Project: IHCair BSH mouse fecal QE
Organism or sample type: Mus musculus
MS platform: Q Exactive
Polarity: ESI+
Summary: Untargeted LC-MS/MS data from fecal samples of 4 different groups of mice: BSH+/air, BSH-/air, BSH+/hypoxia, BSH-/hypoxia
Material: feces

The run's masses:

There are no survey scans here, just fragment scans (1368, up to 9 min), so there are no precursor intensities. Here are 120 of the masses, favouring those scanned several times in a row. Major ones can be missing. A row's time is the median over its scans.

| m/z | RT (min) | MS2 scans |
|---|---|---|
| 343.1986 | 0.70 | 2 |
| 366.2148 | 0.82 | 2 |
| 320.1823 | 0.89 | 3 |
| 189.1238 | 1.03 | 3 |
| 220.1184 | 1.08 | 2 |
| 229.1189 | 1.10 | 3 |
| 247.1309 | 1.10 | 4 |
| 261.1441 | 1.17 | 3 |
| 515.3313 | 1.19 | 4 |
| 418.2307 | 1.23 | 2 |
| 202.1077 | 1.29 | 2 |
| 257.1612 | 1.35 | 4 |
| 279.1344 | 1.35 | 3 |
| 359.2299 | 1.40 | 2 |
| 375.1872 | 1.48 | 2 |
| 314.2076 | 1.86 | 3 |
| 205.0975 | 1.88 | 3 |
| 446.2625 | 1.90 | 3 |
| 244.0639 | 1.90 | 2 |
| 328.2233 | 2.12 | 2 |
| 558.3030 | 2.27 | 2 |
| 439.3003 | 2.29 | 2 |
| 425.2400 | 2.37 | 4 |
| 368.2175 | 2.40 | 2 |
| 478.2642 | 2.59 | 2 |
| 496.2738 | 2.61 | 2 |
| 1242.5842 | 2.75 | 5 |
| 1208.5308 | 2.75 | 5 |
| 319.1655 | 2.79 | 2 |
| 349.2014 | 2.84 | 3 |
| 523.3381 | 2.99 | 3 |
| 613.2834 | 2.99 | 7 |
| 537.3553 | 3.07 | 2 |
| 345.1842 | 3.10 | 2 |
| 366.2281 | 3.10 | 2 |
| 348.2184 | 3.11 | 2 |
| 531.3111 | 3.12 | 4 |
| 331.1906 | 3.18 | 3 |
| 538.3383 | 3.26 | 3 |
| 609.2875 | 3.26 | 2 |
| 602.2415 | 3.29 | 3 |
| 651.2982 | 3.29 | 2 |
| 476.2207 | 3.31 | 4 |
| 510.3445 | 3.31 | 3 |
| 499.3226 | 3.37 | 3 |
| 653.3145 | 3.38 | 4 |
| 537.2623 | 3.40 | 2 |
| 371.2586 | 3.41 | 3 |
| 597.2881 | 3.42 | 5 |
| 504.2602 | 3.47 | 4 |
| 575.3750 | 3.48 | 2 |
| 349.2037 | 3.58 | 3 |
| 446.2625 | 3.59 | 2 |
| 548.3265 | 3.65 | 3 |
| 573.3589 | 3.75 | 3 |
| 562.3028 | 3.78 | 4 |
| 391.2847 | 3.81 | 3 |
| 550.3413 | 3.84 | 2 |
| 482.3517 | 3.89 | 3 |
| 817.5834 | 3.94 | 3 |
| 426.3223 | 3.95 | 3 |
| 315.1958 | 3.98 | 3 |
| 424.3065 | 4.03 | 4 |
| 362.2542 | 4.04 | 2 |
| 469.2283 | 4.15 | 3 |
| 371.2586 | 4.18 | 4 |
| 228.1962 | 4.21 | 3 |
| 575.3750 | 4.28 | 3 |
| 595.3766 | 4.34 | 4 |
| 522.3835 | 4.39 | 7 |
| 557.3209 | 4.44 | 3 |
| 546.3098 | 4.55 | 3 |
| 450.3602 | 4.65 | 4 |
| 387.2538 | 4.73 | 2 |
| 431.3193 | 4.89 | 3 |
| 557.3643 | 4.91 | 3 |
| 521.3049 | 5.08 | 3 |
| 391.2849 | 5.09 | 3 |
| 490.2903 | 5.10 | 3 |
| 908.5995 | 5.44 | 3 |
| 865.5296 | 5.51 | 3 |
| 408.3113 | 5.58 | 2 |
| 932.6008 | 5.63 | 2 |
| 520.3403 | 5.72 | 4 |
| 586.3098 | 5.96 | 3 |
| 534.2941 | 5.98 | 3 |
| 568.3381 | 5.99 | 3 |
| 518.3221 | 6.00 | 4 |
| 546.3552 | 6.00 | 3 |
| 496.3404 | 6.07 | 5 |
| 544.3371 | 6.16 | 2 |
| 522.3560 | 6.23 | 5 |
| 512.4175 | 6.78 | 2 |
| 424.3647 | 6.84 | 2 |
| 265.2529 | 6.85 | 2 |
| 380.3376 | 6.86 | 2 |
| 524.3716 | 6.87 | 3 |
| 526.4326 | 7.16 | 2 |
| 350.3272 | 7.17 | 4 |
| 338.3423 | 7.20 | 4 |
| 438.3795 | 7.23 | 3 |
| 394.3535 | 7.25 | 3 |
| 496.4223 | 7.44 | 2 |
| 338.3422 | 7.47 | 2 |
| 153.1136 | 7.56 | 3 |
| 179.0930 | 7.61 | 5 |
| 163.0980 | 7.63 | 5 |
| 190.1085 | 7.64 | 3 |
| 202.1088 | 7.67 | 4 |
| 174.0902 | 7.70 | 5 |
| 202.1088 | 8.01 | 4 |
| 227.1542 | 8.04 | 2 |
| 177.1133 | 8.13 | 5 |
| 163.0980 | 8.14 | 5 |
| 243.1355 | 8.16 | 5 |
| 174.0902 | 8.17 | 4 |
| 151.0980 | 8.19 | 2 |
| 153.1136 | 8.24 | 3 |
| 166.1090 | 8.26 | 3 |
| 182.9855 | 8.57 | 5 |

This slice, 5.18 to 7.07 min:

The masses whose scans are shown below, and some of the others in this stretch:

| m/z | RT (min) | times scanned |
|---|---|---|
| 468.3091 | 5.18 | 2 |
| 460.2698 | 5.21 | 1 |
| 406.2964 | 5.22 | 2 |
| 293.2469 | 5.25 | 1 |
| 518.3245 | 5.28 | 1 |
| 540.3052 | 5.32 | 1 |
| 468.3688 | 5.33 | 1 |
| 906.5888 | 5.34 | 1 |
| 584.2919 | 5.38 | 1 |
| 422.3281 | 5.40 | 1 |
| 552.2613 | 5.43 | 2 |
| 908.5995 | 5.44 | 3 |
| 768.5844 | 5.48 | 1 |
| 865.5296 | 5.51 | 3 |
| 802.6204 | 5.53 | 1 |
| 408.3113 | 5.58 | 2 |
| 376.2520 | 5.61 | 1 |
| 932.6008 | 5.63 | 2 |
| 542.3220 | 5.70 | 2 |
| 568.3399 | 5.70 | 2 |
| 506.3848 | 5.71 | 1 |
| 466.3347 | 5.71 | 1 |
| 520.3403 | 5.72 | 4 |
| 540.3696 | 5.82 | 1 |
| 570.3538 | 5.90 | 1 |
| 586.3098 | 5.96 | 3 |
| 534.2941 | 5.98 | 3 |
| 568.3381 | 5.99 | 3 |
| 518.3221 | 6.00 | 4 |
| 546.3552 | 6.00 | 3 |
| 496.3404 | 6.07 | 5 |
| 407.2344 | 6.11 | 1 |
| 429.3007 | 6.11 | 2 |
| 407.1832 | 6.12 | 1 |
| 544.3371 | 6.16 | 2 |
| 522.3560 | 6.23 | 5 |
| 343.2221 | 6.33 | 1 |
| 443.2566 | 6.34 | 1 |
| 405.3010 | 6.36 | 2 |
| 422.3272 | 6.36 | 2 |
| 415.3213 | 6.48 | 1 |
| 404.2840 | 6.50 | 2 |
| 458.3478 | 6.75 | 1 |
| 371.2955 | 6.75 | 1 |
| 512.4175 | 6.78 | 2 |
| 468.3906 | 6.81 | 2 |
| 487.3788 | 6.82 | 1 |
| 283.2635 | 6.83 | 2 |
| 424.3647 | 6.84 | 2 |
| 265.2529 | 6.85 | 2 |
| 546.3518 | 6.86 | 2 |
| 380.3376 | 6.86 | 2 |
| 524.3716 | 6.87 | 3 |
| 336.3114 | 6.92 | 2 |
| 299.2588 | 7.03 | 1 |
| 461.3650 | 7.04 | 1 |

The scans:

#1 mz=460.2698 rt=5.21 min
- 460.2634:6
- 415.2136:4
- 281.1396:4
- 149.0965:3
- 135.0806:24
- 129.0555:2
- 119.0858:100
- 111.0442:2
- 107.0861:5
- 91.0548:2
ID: Formula candidates: C26H38NO6+ 0.85. If C26H38NO6+: assigned ions: 415.2136 C24H31O6+, 135.0806 C9H11O+, 119.0858 C9H11+, 107.0861 C8H11+.

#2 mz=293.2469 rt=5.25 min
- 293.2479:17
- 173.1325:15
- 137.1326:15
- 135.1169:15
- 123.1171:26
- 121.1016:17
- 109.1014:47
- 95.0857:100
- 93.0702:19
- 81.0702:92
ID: A weak lead: FA 18:3 methyl ester, C19H32O2, [M+H]+.
Peak assignments:
293.2479 C19H33O2+ (precursor)
137.1326 C10H17+
135.1169 C10H15+
123.1171 C9H15+
121.1016 C9H13+
109.1014 C8H13+
95.0857 C7H11+
93.0702 C7H9+
81.0702 C6H9+

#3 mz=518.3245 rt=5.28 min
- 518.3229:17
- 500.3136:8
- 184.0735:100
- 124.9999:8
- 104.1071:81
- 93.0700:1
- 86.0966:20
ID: [M+H]+ of LPC 18:3, C26H48NO7P (rule-based lipid annotation). The chain is known only by its carbons and double bonds.
Peak assignments:
518.3229 C26H49NO7P+ (precursor)
500.3136 C26H47NO6P+
184.0735 C5H15NO4P+
124.9999 C2H6O4P+
104.1071 C5H14NO+
86.0966 C5H12N+

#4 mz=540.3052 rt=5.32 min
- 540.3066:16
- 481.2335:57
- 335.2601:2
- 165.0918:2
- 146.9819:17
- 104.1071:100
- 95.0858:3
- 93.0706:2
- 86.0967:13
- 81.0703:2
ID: Comes out with scan 3, and the two masses fit one molecule, C26H48NO7P, as [M+H]+ there and [M+Na]+ here. That would make the ion C26H48NNaO7P+.
Peak assignments:
540.3066 C26H48NNaO7P+ (precursor)
481.2335 C23H39NaO7P+
146.9819 C2H5NaO4P+
104.1071 C5H14NO+
86.0967 C5H12N+

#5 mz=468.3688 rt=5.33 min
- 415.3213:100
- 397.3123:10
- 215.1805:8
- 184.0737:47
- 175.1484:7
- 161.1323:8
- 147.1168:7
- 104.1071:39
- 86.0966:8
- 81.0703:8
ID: Small ions: 161.1323 C12H17+, 147.1168 C11H15+, 104.1071 C5H14NO+, 86.0966 C5H12N+, 81.0703 C6H9+.

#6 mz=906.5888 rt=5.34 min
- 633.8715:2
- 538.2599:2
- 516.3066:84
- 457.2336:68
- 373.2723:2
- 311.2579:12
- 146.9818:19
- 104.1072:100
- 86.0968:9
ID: Small ions: 104.1072 C5H14NO+, 86.0968 C5H12N+.

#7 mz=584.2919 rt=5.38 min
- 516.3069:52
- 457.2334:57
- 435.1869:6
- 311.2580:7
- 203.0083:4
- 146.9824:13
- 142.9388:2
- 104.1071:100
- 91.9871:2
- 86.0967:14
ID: Small ions: 104.1071 C5H14NO+, 86.0967 C5H12N+.

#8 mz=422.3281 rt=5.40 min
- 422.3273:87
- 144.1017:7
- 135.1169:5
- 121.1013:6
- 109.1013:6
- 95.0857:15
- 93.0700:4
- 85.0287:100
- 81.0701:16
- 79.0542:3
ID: Composition C25H44NO4+; not identified further. Likely class: Fatty Acyls.
Peak assignments:
422.3273 C25H44NO4+ (precursor)
144.1017 C7H14NO2+
135.1169 C10H15+
121.1013 C9H13+
109.1013 C8H13+
95.0857 C7H11+
93.0700 C7H9+
85.0287 C4H5O2+
81.0701 C6H9+

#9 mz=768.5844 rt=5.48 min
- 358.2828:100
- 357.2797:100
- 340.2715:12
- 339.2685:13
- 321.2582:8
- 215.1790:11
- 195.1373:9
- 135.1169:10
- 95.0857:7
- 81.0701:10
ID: Tentative composition C48H79O7+. What was isolated is the M+1 isotope of that ion.

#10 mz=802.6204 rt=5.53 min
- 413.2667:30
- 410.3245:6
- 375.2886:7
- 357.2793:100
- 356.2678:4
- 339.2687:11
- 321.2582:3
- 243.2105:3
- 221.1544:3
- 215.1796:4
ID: Tentative composition C48H84NO8+. This ion alone may not settle the call.
Peak assignments:
375.2886 C24H39O3+
357.2793 C24H37O2+
339.2687 C24H35O+
215.1796 C16H23+

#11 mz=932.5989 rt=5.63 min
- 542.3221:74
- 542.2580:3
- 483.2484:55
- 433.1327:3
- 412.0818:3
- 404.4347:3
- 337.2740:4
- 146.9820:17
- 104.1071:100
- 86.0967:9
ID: Small ions: 104.1071 C5H14NO+, 86.0967 C5H12N+.

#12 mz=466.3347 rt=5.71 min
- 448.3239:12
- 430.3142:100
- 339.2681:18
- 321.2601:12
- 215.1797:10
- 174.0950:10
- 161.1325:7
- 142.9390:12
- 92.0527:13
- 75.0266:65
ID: [M+H]+ of C27H47NO3S; a weak lead is CSCCNC(=O)CCC(C)C1CCC2C3CCC4CC(O)CCC4(C)C3CC(O)C12C or something close to it.
Ranked candidates for C27H47NO3S [M+H]+:
CSCCNC(=O)CCC(C)C1CCC2C3CCC4CC(O)CCC4(C)C3CC(O)C12C 0.43
CSCCNC(=O)CCC(C)C1CCC2C3C(O)CC4CC(O)CCC4(C)C3CCC12C 0.19
none of these 0.38
Peak assignments:
448.3239 C27H46NO2S+
430.3142 C27H44NOS+
339.2681 C24H35O+
321.2601 C21H37S+
215.1797 C16H23+
174.0950 C8H16NOS+
161.1325 C12H17+
92.0527 C3H10NS+
75.0266 C3H7S+

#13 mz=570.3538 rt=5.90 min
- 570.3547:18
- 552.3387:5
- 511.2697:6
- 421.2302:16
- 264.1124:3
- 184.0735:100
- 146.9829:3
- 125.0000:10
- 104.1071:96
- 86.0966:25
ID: Likely the lipid LPC 22:5 (C30H52NO7P, [M+H]+).
Peak assignments:
570.3547 C30H53NO7P+ (precursor)
184.0735 C5H15NO4P+
125.0000 C2H6O4P+
104.1071 C5H14NO+
86.0966 C5H12N+

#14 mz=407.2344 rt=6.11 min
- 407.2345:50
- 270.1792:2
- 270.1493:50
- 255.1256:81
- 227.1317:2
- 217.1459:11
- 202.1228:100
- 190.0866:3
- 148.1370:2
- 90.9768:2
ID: Formula candidates: C25H31N2O3+ 0.40.

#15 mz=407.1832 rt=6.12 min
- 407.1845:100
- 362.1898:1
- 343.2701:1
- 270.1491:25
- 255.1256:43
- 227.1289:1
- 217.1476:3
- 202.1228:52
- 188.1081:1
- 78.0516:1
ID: Not annotated.

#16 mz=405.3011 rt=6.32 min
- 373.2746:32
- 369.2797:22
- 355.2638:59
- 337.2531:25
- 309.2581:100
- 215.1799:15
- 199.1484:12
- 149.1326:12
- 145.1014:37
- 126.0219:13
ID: [M+H]+, C25H40O4, COC(=O)CCC(C)C1CCC2C3CCC4CC(O)CCC4(C)C3CC(=O)C12C, methyl (3alpha)-3-hydroxy-12-oxocholan-24-oate [level 2].
Peak assignments:
373.2746 C24H37O3+
369.2797 C25H37O2+
355.2638 C24H35O2+
337.2531 C24H33O+
309.2581 C23H33+
215.1799 C16H23+
199.1484 C15H19+
149.1326 C11H17+
145.1014 C11H13+

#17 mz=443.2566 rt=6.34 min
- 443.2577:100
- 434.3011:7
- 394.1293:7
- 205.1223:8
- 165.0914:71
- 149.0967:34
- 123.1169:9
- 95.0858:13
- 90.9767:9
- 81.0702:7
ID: Appears at about the same time as scan 16, and together they fit one molecule, C25H40O4, as [M+H]+ there and [M+K]+ here. [M+K]+ of C25H40O4; probably methyl (3alpha)-3-hydroxy-12-oxocholan-24-oate, COC(=O)CCC(C)C1CCC2C3CCC4CC(O)CCC4(C)C3CC(=O)C12C or a near isomer. Likely class: Steroids and steroid derivatives. This ion alone may not settle the call.
Peak assignments:
443.2577 C25H40KO4+ (precursor)
205.1223 C13H17O2+
165.0914 C10H13O2+
149.0967 C10H13O+
123.1169 C9H15+
95.0858 C7H11+
81.0702 C6H9+

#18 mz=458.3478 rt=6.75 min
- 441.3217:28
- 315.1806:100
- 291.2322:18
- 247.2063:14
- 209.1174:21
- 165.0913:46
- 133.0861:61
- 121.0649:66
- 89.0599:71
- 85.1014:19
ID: C25H48NO6+; most likely C25H44O6 as [M+NH4]+. No structure assigned.
Ranked candidates for C25H44O6 [M+NH4]+:
CCCCCCC(C)(C)c1ccc(OCCOCCOCCOCCOCCO)cc1 0.28
CCCCCCCCCc1ccc(OCCOCCOCCOCCOCCO)cc1 0.14
none of these 0.58
Peak assignments:
441.3217 C25H45O6+
315.1806 C16H27O6+
247.2063 C17H27O+
209.1174 C12H17O3+
165.0913 C10H13O2+
121.0649 C8H9O+
85.1014 C6H13+

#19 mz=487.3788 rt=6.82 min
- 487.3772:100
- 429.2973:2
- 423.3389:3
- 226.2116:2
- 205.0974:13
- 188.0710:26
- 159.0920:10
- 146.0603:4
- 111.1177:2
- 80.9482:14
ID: Small ions: 159.0920 C10H11N2+, 111.1177 C8H15+.

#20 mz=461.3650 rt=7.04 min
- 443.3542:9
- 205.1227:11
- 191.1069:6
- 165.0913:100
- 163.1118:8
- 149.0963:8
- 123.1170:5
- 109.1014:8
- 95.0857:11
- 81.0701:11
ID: [M+H]+ of C29H48O4; a weak lead is 13'-carboxy-alpha-tocopherol, Cc1c(C)c2c(c(C)c1O)CCC(C)(CCCC(C)CCCC(C)CCCC(C)C(=O)O)O2 or something close to it.
Peak assignments:
443.3542 C29H47O3+
205.1227 C13H17O2+
191.1069 C12H15O2+
165.0913 C10H13O2+
163.1118 C11H15O+
149.0963 C10H13O+
123.1170 C9H15+
109.1014 C8H13+
95.0857 C7H11+
81.0701 C6H9+

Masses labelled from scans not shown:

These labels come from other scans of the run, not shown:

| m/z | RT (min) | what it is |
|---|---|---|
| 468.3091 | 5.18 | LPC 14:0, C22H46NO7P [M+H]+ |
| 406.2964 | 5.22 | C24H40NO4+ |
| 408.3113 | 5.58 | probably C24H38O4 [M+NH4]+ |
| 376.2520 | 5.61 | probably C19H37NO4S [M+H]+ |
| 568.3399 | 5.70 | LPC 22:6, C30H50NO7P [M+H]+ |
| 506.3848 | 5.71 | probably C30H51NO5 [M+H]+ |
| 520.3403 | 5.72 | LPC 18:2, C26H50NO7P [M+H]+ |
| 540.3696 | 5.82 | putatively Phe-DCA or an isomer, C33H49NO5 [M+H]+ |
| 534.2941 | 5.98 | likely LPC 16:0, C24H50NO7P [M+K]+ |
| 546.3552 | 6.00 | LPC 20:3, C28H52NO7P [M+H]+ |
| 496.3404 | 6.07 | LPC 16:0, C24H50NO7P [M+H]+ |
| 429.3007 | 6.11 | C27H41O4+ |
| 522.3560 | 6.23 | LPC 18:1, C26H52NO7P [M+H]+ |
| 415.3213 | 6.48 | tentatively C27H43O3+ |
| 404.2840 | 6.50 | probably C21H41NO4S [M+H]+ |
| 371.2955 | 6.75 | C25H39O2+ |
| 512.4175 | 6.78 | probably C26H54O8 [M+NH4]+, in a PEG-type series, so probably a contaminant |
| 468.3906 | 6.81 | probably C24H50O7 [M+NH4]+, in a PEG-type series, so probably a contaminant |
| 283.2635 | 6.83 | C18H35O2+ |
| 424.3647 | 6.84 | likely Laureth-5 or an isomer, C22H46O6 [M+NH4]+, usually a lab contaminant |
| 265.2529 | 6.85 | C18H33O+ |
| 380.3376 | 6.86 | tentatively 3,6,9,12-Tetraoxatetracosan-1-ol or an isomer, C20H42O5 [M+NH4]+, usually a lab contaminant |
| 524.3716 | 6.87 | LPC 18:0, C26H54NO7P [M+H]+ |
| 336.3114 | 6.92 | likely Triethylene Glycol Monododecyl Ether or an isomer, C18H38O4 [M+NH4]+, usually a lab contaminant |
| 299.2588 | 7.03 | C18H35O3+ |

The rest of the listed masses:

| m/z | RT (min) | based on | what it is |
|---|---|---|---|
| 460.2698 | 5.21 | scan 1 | not assigned |
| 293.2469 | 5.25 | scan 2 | tentatively FA 18:3 methyl ester, C19H32O2 [M+H]+ |
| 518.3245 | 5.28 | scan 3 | LPC 18:3, C26H48NO7P [M+H]+ |
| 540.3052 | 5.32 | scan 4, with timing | probably [M+Na]+ of the molecule that gives 518.3245 (LPC 18:3) |
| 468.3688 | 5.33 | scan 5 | not assigned |
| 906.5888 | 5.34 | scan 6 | not assigned |
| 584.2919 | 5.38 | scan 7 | not assigned |
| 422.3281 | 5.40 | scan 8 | C25H44NO4+ |
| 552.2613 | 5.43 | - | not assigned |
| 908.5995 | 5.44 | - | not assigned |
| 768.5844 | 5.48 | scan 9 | perhaps an isotope peak of C48H79O7+ |
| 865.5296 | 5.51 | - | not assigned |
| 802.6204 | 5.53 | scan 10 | tentatively C48H84NO8+ |
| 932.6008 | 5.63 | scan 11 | not assigned |
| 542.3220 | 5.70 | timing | probably [M+Na]+ of the molecule that gives 520.3403 (LPC 18:2) |
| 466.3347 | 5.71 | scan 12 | tentatively CSCCNC(=O)CCC(C)C1CCC2C3CCC4CC(O)CCC4(C)C3CC(O)C12C or an isomer, C27H47NO3S [M+H]+ |
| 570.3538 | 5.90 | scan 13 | likely LPC 22:5, C30H52NO7P [M+H]+ |
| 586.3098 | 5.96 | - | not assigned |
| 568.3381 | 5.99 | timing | probably [M+Na]+ of the molecule that gives 546.3552 (LPC 20:3) |
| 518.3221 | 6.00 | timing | probably [M+Na]+ of the molecule that gives 496.3404 (LPC 16:0) |
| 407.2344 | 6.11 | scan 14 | not assigned |
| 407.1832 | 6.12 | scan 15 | not assigned |
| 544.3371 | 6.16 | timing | probably [M+Na]+ of the molecule that gives 522.3560 (LPC 18:1) |
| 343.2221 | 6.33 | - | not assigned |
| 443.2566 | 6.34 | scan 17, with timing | probably [M+K]+ of the molecule that gives 405.3010 (C25H40O4) |
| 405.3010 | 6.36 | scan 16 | putatively methyl (3alpha)-3-hydroxy-12-oxocholan-24-oate, C25H40O4 [M+H]+ |
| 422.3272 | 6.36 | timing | probably [M+NH4]+ of the molecule that gives 405.3010 (C25H40O4) |
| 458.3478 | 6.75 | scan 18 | probably C25H44O6 [M+NH4]+ |
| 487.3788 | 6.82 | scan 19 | not assigned |
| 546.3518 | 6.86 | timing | probably [M+Na]+ of the molecule that gives 524.3716 (LPC 18:0) |
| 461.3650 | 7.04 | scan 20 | tentatively 13'-carboxy-alpha-tocopherol or an isomer, C29H48O4 [M+H]+ |

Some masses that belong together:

- At 5.28 min, 2 masses probably come from one molecule, LPC 18:3 (C26H48NO7P): 518.3245 [M+H]+ and 540.3052 [M+Na]+.
- At 5.72 min, 2 masses probably come from one molecule, LPC 18:2 (C26H50NO7P): 520.3403 [M+H]+ and 542.3220 [M+Na]+.
- At 6.00 min, 2 masses probably come from one molecule, LPC 20:3 (C28H52NO7P): 546.3552 [M+H]+ and 568.3381 [M+Na]+.
- At 6.07 min, 2 masses probably come from one molecule, LPC 16:0 (C24H50NO7P): 496.3404 [M+H]+ and 518.3221 [M+Na]+.
- At 6.23 min, 2 masses probably come from one molecule, LPC 18:1 (C26H52NO7P): 522.3560 [M+H]+ and 544.3371 [M+Na]+.
- At 6.36 min, 3 masses probably come from one molecule, putatively methyl (3alpha)-3-hydroxy-12-oxocholan-24-oate (C25H40O4): 405.3010 [M+H]+, 422.3272 [M+NH4]+ and 443.2566 [M+K]+.
- At 6.87 min, 2 masses probably come from one molecule, LPC 18:0 (C26H54NO7P): 524.3716 [M+H]+ and 546.3518 [M+Na]+.